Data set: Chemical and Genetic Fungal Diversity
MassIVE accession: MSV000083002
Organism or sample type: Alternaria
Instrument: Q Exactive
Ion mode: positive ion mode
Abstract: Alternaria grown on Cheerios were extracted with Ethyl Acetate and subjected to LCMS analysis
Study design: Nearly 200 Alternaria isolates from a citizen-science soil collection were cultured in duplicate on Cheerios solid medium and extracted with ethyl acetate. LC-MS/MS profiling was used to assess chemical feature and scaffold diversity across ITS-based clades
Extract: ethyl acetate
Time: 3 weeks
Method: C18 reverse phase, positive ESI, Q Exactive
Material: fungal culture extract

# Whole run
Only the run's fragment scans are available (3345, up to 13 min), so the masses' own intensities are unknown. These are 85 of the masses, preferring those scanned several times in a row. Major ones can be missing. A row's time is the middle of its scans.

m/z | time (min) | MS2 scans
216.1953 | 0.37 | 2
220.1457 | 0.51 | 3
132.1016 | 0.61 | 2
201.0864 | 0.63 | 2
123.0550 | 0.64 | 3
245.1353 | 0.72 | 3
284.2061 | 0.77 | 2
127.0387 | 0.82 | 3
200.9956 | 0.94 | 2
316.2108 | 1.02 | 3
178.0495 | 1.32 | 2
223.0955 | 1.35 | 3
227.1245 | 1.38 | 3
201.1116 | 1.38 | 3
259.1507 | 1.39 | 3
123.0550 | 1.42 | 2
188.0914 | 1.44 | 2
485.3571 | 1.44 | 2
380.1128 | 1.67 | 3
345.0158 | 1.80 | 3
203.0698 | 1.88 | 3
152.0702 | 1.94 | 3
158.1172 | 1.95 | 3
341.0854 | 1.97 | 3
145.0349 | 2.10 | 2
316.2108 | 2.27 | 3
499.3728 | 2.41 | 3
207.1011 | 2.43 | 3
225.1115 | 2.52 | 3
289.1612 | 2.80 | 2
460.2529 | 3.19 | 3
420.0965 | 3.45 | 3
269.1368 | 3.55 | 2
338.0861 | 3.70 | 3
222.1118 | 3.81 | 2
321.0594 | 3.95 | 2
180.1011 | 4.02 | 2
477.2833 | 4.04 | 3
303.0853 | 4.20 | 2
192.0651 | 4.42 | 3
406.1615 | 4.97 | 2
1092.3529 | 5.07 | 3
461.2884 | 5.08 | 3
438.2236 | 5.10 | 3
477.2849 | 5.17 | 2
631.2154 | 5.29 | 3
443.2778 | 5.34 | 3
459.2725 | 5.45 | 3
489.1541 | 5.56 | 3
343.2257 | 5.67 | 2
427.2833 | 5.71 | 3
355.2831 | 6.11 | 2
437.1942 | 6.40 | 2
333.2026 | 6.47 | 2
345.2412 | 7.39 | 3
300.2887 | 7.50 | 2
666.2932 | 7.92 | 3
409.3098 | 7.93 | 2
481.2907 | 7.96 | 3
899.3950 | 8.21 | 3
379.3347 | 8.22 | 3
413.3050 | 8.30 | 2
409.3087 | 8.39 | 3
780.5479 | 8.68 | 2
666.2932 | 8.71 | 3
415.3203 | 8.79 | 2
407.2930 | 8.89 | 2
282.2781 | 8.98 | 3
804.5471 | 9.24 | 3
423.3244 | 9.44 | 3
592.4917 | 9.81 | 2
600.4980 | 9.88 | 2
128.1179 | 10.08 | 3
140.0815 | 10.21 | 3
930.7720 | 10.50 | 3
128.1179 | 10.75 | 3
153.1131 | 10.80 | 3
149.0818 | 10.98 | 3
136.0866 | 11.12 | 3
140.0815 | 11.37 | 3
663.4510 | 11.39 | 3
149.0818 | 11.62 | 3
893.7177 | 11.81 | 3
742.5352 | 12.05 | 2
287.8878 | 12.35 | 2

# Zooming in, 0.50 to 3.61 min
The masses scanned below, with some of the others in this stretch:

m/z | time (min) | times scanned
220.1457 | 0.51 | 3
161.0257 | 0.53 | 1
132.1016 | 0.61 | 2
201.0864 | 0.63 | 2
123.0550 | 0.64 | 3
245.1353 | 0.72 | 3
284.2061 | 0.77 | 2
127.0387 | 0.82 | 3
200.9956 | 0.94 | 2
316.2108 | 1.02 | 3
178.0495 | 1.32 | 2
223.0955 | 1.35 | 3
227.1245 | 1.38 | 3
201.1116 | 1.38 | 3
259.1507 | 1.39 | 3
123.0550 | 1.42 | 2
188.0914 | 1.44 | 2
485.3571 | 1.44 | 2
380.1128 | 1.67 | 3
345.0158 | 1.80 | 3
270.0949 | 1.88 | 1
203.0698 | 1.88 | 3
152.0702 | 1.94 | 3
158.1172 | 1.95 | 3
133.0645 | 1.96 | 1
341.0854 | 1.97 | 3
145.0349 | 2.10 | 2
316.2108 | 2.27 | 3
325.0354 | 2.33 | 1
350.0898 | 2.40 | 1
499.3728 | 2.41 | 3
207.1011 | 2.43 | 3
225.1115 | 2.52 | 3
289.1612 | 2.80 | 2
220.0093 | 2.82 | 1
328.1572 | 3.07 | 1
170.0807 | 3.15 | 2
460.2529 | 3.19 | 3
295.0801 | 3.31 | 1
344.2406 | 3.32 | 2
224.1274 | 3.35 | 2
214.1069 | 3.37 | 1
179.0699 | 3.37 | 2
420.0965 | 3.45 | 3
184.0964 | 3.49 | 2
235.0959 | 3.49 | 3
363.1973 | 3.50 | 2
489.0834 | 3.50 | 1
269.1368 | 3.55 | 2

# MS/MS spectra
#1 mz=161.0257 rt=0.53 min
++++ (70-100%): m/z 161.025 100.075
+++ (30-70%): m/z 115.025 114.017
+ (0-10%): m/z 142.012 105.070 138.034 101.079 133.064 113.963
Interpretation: No confident formula. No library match.

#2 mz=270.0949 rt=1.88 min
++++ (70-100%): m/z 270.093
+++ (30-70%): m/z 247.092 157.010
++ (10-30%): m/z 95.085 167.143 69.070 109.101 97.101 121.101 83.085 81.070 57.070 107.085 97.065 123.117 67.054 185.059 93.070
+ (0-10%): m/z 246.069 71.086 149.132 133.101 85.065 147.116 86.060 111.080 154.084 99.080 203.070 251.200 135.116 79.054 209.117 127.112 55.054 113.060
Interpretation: Fragments with one fitting formula: 113.060 C6H9O2+, 111.080 C7H11O+, 107.085 C8H11+, 99.080 C6H11O+, 97.065 C6H9O+, 93.070 C7H9+, 86.060 C4H8NO+, 85.065 C5H9O+, 83.085 C6H11+, 81.070 C6H9+, 79.054 C6H7+, 71.086 C5H11+, 69.070 C5H9+, 67.054 C5H7+, 57.070 C4H9+, 55.054 C4H7+. No confident formula. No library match.

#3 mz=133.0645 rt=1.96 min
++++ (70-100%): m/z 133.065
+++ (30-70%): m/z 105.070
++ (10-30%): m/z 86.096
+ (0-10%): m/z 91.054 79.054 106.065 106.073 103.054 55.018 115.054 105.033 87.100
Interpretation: Losses from the precursor: CO to 105.070, C2H2O to 91.054. Fragments with one fitting formula: 105.070 C8H9+, 103.054 C8H7+, 91.054 C7H7+, 86.096 C5H12N+, 79.054 C6H7+, 55.018 C3H3O+. Possible markers: 91.054 (benzyl or tropylium), 86.096 (leucine or isoleucine immonium). No confident formula. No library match.

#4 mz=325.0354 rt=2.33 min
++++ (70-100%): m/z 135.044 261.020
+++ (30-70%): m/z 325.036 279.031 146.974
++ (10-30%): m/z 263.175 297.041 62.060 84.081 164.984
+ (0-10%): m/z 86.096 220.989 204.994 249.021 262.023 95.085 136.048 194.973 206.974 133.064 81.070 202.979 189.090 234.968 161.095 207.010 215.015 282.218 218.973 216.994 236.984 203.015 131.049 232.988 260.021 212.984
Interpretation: Likely metal adduct ion.

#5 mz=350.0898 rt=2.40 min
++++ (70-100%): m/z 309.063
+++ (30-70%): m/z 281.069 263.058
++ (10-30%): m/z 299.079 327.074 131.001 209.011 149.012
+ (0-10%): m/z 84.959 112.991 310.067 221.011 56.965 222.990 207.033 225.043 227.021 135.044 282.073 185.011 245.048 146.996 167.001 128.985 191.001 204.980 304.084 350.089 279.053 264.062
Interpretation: Likely metal adduct ion.

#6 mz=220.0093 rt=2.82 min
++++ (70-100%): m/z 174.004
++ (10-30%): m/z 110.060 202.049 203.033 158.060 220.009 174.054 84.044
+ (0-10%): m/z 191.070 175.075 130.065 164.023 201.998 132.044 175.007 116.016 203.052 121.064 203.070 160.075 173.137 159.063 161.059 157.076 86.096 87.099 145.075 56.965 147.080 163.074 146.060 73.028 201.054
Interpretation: Losses from the precursor: CH2O2 to 174.004. Ranked ion formulas (unconfirmed): C7H10NO3S2+, score 0.52. Top candidate: [M+H]+ of C7H9NO3S2. Assuming C7H10NO3S2+: assigned product ions: 201.998 C7H8NO2S2+, 174.004 C6H8NOS2+, 110.060 C6H8NO+, 84.044 C4H6NO+. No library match.

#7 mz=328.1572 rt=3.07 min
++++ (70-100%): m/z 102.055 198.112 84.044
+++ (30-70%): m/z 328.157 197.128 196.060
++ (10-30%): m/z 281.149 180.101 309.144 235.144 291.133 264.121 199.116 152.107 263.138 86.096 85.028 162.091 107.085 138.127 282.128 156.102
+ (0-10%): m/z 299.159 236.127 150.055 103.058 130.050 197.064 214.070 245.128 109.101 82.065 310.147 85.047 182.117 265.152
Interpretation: Fragments with one fitting formula: 156.102 C8H14NO2+, 152.107 C9H14NO+, 138.127 C9H16N+, 130.050 C5H8NO3+, 109.101 C8H13+, 107.085 C8H11+, 102.055 C4H8NO2+, 86.096 C5H12N+, 85.028 C4H5O2+, 84.044 C4H6NO+, 82.065 C5H8N+. Possible markers: 84.044 (glutamate or glutamine fragment). Ranked ion formulas (unconfirmed): C16H26NO4S+, score 0.17. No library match.

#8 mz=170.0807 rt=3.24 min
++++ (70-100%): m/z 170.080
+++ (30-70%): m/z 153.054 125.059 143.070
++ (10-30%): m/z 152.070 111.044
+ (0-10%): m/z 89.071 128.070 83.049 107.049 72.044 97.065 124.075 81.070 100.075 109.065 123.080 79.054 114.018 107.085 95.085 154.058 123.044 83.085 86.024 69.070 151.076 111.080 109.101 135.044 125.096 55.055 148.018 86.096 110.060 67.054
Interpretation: Ion formula C8H12NO3+; adduct and structure open.
Peak assignments:
- m/z 55.055 C4H7+ loss of C4H5NO3
- m/z 69.070 C5H9+ loss of C3H3NO3
- m/z 72.044 C3H6NO+ loss of C5H6O2
- m/z 79.054 C6H7+ loss of C2H5NO3
- m/z 81.070 C6H9+ loss of C2H3NO3
- m/z 83.049 C5H7O+ loss of C3H5NO2
- m/z 83.085 C6H11+ loss of C2HNO3
- m/z 86.024 C3H4NO2+ loss of C5H8O
- m/z 95.085 C7H11+ loss of CHNO3
- m/z 97.065 C6H9O+ loss of C2H3NO2
- m/z 100.075 C5H10NO+ loss of C3H2O2
- m/z 107.049 C7H7O+ loss of CH5NO2
- m/z 109.065 C7H9O+ loss of CH3NO2
- m/z 111.044 C6H7O2+ loss of C2H5NO
- m/z 111.080 C7H11O+ loss of CHNO2
- m/z 114.018 C4H4NO3+ loss of C4H8
- m/z 123.044 C7H7O2+ loss of CH5NO
- m/z 124.075 C7H10NO+ loss of CH2O2
- m/z 125.059 C7H9O2+ loss of CH3NO
- m/z 128.070 C6H10NO2+ loss of C2H2O
- m/z 135.044 C8H7O2+ loss of H2O + NH3
- m/z 143.070 C7H11O3+ loss of HCN
- m/z 152.070 C8H10NO2+ loss of H2O
- m/z 153.054 C8H9O3+ loss of NH3
- m/z 170.080 C8H12NO3+ (precursor)

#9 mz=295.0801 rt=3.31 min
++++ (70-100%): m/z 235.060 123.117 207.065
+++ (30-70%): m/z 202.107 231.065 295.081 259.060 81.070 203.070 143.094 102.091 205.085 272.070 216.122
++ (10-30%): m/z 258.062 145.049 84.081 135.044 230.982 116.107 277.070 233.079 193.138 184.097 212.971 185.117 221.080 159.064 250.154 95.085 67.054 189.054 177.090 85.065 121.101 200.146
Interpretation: Losses from the precursor: H2O to 277.070, 2 H2O to 259.060, C2H4O2 to 235.060, CH2O2 + H2O to 231.065. Fragments with one fitting formula: 145.049 C6H9O4+, 121.101 C9H13+, 116.107 C6H14NO+, 102.091 C5H12NO+, 95.085 C7H11+, 85.065 C5H9O+, 84.081 C5H10N+, 81.070 C6H9+, 67.054 C5H7+. Possible markers: 84.081 (lysine or pipecolate immonium). No confident formula. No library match.

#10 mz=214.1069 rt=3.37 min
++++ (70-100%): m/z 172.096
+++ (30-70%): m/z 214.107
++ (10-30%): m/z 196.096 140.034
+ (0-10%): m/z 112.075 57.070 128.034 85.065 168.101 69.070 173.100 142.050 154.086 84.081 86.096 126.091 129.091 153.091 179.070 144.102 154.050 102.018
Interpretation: Ion C10H16NO4+, likely [M+H]+ of C10H15NO4; structure open.
Peak assignments:
- m/z 57.070 C4H9+ loss of C6H7NO4
- m/z 69.070 C5H9+ loss of C5H7NO4
- m/z 85.065 C5H9O+ loss of C5H7NO3
- m/z 112.075 C6H10NO+ loss of C4H6O3
- m/z 128.034 C5H6NO3+ loss of C5H10O
- m/z 140.034 C6H6NO3+ loss of C4H10O
- m/z 142.050 C6H8NO3+ loss of C4H8O
- m/z 168.101 C9H14NO2+ loss of CH2O2
- m/z 172.096 C8H14NO3+ loss of C2H2O
- m/z 196.096 C10H14NO3+ loss of H2O
- m/z 214.107 C10H16NO4+ (precursor)

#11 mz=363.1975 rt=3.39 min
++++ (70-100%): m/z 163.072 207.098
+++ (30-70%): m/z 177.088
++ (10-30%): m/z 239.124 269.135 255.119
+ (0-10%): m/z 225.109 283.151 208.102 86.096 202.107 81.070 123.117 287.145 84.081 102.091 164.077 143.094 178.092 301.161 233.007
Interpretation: Ion C13H27N6O6+, likely [M+H]+ of C13H26N6O6; structure open. Likely class: Organonitrogen compounds.
Candidates for C13H26N6O6 [M+H]+, with the chance of each:
- 0.46 COCN(CO)c1nc(N(CO)COC)nc(N(COC)COC)n1
- 0.23 COCN(COC)c1nc(N(CO)CO)nc(N(COC)COC)n1
- 0.31 not listed
Peak assignments:
- m/z 163.072 C6H7N6+
- m/z 177.088 C7H9N6+
- m/z 269.135 C10H17N6O3+
- m/z 283.151 C11H19N6O3+

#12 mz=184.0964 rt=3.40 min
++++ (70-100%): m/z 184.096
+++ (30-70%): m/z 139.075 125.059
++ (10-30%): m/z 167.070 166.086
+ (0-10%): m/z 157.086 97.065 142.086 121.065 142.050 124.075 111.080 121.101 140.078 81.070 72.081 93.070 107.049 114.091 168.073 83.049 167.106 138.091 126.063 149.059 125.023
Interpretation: Ion C9H14NO3+, likely [M+H]+ of C9H13NO3; structure open.
Candidates for C9H13NO3 [M+H]+, with the chance of each:
- 0.15 3-Aipta, CC(=O)C1=C(O)C(C(C)C)NC1=O
- 0.85 not listed
Peak assignments:
- m/z 81.070 C6H9+ loss of C3H5NO3
- m/z 97.065 C6H9O+ loss of C3H5NO2
- m/z 111.080 C7H11O+ loss of C2H3NO2
- m/z 121.065 C8H9O+ loss of CH5NO2
- m/z 124.075 C7H10NO+ loss of C2H4O2
- m/z 125.059 C7H9O2+ loss of C2H5NO
- m/z 139.075 C8H11O2+ loss of CH3NO
- m/z 142.050 C6H8NO3+ loss of C3H6
- m/z 142.086 C7H12NO2+ loss of C2H2O
- m/z 157.086 C8H13O3+ loss of HCN
- m/z 166.086 C9H12NO2+ loss of H2O
- m/z 167.070 C9H11O3+ loss of NH3
- m/z 184.096 C9H14NO3+ (precursor)

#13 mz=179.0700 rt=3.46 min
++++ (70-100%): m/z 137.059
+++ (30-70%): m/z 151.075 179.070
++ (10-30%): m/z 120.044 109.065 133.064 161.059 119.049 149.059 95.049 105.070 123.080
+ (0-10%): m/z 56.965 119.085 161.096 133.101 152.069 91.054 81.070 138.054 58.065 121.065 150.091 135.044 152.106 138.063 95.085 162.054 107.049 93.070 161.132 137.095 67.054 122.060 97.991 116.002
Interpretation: Ion formula C10H11O3+; adduct and structure open.
Peak assignments:
- m/z 81.070 C6H9+ loss of C4H2O3
- m/z 91.054 C7H7+ loss of C3H4O3
- m/z 95.049 C6H7O+ loss of C4H4O2
- m/z 95.085 C7H11+ loss of C3O3
- m/z 105.070 C8H9+ loss of C2H2O3
- m/z 109.065 C7H9O+ loss of C3H2O2
- m/z 119.049 C8H7O+ loss of C2H4O2
- m/z 121.065 C8H9O+ loss of C2H2O2
- m/z 123.080 C8H11O+ loss of C2O2
- m/z 133.064 C9H9O+ loss of CH2O2
- m/z 135.044 C8H7O2+ loss of C2H4O
- m/z 137.059 C8H9O2+ loss of C2H2O
- m/z 149.059 C9H9O2+ loss of CH2O
- m/z 151.075 C9H11O2+ loss of CO
- m/z 161.059 C10H9O2+ loss of H2O
- m/z 179.070 C10H11O3+ (precursor)

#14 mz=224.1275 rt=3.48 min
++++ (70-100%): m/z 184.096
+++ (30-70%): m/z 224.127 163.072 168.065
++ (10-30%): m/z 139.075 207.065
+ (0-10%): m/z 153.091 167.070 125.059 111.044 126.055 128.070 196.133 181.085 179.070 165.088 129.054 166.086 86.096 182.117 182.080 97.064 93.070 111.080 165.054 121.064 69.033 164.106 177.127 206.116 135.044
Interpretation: Ion formula C12H18NO3+; adduct and structure open.
Peak assignments:
- m/z 111.044 C6H7O2+ loss of C6H11NO
- m/z 125.059 C7H9O2+ loss of C5H9NO
- m/z 126.055 C6H8NO2+ loss of C6H10O
- m/z 128.070 C6H10NO2+ loss of C6H8O
- m/z 139.075 C8H11O2+ loss of C4H7NO
- m/z 153.091 C9H13O2+ loss of C3H5NO
- m/z 167.070 C9H11O3+ loss of C3H7N
- m/z 168.065 C8H10NO3+ loss of C4H8
- m/z 184.096 C9H14NO3+ loss of C3H4
- m/z 196.133 C11H18NO2+ loss of CO
- m/z 224.127 C12H18NO3+ (precursor)

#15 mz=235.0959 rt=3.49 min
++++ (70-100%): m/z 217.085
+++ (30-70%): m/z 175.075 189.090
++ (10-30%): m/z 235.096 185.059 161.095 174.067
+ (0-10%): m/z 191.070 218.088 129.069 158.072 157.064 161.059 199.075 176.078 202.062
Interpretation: Ion formula C13H15O4+; adduct and structure open.
Peak assignments:
- m/z 161.095 C11H13O+ loss of C2H2O3
- m/z 174.067 C11H10O2+•
- m/z 175.075 C11H11O2+ loss of C2H4O2
- m/z 185.059 C12H9O2+
- m/z 189.090 C12H13O2+ loss of CH2O2
- m/z 191.070 C11H11O3+ loss of C2H4O
- m/z 217.085 C13H13O3+ loss of H2O
- m/z 235.096 C13H15O4+ (precursor)

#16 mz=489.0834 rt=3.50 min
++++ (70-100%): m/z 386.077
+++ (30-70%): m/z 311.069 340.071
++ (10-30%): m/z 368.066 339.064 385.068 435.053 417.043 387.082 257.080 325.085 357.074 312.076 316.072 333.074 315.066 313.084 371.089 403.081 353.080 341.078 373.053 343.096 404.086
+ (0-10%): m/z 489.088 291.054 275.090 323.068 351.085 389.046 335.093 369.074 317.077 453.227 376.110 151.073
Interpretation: Losses from the precursor: 3 H2O to 435.053. No confident formula. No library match.

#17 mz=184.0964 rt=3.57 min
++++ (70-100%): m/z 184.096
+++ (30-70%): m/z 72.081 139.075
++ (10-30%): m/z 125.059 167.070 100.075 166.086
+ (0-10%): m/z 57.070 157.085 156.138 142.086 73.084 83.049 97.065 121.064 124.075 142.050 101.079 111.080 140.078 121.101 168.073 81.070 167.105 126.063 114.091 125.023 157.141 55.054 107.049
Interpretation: Ion formula C9H14NO3+; adduct and structure open.
Peak assignments:
- m/z 57.070 C4H9+ loss of C5H5NO3
- m/z 72.081 C4H10N+ loss of C5H4O3
- m/z 83.049 C5H7O+ loss of C4H7NO2
- m/z 97.065 C6H9O+ loss of C3H5NO2
- m/z 100.075 C5H10NO+ loss of C4H4O2
- m/z 121.064 C8H9O+ loss of CH5NO2
- m/z 124.075 C7H10NO+ loss of C2H4O2
- m/z 125.059 C7H9O2+ loss of C2H5NO
- m/z 139.075 C8H11O2+ loss of CH3NO
- m/z 142.050 C6H8NO3+ loss of C3H6
- m/z 142.086 C7H12NO2+ loss of C2H2O
- m/z 157.085 C8H13O3+ loss of HCN
- m/z 166.086 C9H12NO2+ loss of H2O
- m/z 167.070 C9H11O3+ loss of NH3
- m/z 184.096 C9H14NO3+ (precursor)

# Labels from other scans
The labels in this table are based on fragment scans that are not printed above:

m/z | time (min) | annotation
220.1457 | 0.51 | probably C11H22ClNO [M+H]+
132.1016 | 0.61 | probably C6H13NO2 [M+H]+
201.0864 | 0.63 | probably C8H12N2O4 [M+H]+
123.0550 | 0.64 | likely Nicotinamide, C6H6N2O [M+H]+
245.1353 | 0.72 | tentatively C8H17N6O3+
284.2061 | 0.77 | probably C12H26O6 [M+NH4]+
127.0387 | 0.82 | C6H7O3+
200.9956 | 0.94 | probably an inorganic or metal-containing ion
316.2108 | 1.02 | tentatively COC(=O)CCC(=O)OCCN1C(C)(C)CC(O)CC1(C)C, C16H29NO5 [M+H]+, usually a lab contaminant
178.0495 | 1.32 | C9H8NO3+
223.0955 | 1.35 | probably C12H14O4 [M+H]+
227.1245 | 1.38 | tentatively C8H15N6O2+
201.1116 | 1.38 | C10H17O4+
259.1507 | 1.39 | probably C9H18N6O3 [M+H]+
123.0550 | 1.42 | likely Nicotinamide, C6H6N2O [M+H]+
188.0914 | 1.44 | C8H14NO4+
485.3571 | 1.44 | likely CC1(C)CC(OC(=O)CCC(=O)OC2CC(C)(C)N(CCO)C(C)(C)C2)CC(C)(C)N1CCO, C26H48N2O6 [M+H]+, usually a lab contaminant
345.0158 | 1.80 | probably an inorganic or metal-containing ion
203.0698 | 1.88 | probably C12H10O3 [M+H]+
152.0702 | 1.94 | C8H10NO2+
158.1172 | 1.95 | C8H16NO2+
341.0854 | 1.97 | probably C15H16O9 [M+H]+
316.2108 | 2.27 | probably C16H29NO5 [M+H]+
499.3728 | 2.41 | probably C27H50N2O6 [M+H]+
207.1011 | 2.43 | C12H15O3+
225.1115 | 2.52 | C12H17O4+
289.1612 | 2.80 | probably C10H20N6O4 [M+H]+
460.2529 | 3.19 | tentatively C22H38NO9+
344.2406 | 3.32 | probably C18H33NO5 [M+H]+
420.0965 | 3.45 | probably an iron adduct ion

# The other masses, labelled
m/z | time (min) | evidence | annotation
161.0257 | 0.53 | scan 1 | not assigned
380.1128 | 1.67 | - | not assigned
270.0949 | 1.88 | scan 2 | not assigned
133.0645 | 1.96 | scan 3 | not assigned
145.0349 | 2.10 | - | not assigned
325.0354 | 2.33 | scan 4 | probably a metal adduct ion
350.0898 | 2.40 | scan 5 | probably a metal adduct ion
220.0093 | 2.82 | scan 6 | not assigned
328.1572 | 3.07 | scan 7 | not assigned
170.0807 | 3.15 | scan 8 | C8H12NO3+
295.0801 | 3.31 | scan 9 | not assigned
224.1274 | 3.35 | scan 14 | C12H18NO3+
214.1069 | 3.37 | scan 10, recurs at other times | probably C10H15NO4 [M+H]+ (perhaps background, or a peak's tail)
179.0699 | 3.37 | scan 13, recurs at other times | C10H11O3+ (perhaps background, or a peak's tail)
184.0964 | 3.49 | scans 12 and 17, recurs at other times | probably C9H13NO3 [M+H]+ (perhaps background, or a peak's tail)
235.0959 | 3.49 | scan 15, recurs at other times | C13H15O4+ (perhaps background, or a peak's tail)
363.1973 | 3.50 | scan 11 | probably C13H26N6O6 [M+H]+
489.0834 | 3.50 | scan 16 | not assigned
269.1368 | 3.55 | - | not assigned